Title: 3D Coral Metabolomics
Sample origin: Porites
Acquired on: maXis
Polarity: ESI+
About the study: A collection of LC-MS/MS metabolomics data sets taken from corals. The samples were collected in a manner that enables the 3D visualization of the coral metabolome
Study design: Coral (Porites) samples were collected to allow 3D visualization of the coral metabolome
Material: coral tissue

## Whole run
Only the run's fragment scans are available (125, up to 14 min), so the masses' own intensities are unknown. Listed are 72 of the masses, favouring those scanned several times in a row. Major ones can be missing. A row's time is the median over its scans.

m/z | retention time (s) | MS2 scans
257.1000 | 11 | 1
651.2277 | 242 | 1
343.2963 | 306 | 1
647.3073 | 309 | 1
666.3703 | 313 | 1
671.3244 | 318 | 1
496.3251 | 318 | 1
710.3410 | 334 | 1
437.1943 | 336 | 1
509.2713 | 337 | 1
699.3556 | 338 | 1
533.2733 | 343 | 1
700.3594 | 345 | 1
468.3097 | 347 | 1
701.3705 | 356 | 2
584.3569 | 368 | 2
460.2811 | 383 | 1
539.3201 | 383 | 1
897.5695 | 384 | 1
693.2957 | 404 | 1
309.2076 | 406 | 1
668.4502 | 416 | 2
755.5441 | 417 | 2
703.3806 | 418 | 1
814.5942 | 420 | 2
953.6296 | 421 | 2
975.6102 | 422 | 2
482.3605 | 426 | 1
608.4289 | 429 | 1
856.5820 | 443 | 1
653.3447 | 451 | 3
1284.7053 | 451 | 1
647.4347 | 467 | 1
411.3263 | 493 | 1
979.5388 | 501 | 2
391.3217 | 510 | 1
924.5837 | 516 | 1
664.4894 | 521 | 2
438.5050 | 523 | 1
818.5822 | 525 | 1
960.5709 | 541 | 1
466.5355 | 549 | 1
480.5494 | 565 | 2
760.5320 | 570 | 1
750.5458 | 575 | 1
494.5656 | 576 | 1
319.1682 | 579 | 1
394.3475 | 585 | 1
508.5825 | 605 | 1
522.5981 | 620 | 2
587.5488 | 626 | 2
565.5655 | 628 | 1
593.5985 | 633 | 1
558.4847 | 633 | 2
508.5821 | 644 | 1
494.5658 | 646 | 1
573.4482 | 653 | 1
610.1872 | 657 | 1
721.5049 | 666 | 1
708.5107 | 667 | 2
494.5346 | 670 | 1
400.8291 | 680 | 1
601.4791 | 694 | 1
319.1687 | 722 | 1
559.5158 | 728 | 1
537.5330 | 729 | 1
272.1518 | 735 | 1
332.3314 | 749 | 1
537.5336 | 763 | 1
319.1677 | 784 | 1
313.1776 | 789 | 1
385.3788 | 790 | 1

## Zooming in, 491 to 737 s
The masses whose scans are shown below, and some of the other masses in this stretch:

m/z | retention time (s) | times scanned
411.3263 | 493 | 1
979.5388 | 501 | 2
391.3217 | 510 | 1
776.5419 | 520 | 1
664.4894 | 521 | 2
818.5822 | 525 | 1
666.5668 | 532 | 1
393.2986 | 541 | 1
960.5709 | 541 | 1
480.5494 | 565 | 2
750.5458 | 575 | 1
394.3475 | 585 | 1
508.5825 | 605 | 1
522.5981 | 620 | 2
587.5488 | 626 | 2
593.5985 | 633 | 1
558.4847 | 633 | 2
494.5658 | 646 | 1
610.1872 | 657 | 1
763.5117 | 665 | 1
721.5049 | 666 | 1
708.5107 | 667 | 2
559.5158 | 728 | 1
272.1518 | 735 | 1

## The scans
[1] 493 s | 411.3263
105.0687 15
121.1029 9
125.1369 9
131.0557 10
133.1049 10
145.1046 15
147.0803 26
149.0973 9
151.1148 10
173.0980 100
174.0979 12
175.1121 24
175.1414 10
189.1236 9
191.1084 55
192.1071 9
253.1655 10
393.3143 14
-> Best ion formula, uncertain: C28H43O2+. This spectrum alone may not be enough to confirm it. Much of the strong signal is not assigned to this ion.

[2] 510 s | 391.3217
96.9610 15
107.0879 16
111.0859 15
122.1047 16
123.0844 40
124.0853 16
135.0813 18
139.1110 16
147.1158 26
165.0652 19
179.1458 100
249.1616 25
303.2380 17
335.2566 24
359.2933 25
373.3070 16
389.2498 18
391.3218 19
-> Best ion formula, uncertain: C25H43O3+. A better scan would help confirm this. Much of the strong signal is not assigned to this ion.

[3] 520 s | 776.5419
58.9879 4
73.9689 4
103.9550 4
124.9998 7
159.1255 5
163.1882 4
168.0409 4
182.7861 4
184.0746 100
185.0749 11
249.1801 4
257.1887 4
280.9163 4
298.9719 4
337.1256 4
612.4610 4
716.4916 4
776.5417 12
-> Best ion formula, uncertain: C41H79NO10P+. Estimated probability 0.83. Likely class: Glycerophospholipids.
Fragment ions:
m/z 124.9998 C2H6O4P+
m/z 776.5417 C41H79NO10P+ precursor

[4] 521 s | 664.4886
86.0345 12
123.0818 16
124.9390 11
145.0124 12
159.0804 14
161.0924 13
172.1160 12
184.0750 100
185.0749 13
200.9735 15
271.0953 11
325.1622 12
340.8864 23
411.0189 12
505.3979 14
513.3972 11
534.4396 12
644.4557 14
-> Level 3: PC 27:0 | C35H70NO8P | [M+H]+.
Fragment ions:
m/z 123.0818 C8H11O+
m/z 145.0124 C5H5O5+
m/z 159.0804 C11H11O+
m/z 184.0750 C12H10NO+
m/z 513.3972 C33H53O4+

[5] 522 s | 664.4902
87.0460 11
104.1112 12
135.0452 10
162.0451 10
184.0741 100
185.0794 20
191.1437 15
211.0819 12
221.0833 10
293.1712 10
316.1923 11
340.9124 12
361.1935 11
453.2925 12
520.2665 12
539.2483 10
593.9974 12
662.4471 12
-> phosphatidylcholine; PC 27:0; C35H70NO8P; [M+H]+.
Fragment ions:
m/z 135.0452 C8H7O2+
m/z 184.0741 C5H15NO4P+
m/z 191.1437 C13H19O+
m/z 316.1923 C19H26NO3+

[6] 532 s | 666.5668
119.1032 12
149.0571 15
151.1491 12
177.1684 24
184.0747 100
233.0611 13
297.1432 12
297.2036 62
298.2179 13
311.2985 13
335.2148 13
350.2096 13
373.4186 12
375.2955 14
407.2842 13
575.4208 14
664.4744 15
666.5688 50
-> By mass alone: 151.1491 C11H19+.

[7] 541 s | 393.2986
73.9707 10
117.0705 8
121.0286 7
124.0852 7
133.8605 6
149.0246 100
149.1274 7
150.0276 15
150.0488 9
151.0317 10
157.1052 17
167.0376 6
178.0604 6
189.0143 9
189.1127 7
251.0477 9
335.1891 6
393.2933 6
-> By mass alone: 149.1274 C6H17N2O2+, 117.0705 C9H9+.

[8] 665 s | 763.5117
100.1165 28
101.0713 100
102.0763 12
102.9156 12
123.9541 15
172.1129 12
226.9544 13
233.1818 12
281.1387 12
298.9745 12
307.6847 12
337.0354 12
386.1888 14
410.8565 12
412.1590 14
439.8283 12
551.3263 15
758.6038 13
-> By mass alone: 172.1129 C12H14N+, 101.0713 C4H9N2O+.

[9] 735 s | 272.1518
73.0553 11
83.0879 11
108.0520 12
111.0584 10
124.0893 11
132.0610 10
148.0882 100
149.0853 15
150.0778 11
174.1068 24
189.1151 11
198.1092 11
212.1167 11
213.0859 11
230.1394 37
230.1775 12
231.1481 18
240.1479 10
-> No annotation.

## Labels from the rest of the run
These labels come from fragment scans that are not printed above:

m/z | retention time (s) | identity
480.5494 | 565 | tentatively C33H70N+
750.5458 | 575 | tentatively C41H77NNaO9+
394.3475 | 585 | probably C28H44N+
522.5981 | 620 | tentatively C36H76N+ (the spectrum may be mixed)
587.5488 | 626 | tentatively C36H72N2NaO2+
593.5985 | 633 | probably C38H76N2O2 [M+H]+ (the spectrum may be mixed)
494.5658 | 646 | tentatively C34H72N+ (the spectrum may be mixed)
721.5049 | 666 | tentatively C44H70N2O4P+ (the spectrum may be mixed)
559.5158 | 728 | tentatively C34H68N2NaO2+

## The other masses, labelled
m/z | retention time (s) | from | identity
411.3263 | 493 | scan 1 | tentatively C28H43O2+ (the spectrum may be mixed)
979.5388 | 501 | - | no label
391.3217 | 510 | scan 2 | tentatively C25H43O3+ (the spectrum may be mixed)
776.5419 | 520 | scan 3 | tentatively C41H79NO10P+
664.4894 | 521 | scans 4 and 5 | PC 27:0, C35H70NO8P [M+H]+
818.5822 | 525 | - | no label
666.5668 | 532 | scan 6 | no label
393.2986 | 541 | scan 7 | no label
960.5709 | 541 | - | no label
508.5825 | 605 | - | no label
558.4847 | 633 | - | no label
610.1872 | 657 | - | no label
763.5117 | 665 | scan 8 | no label
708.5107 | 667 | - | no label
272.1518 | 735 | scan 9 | no label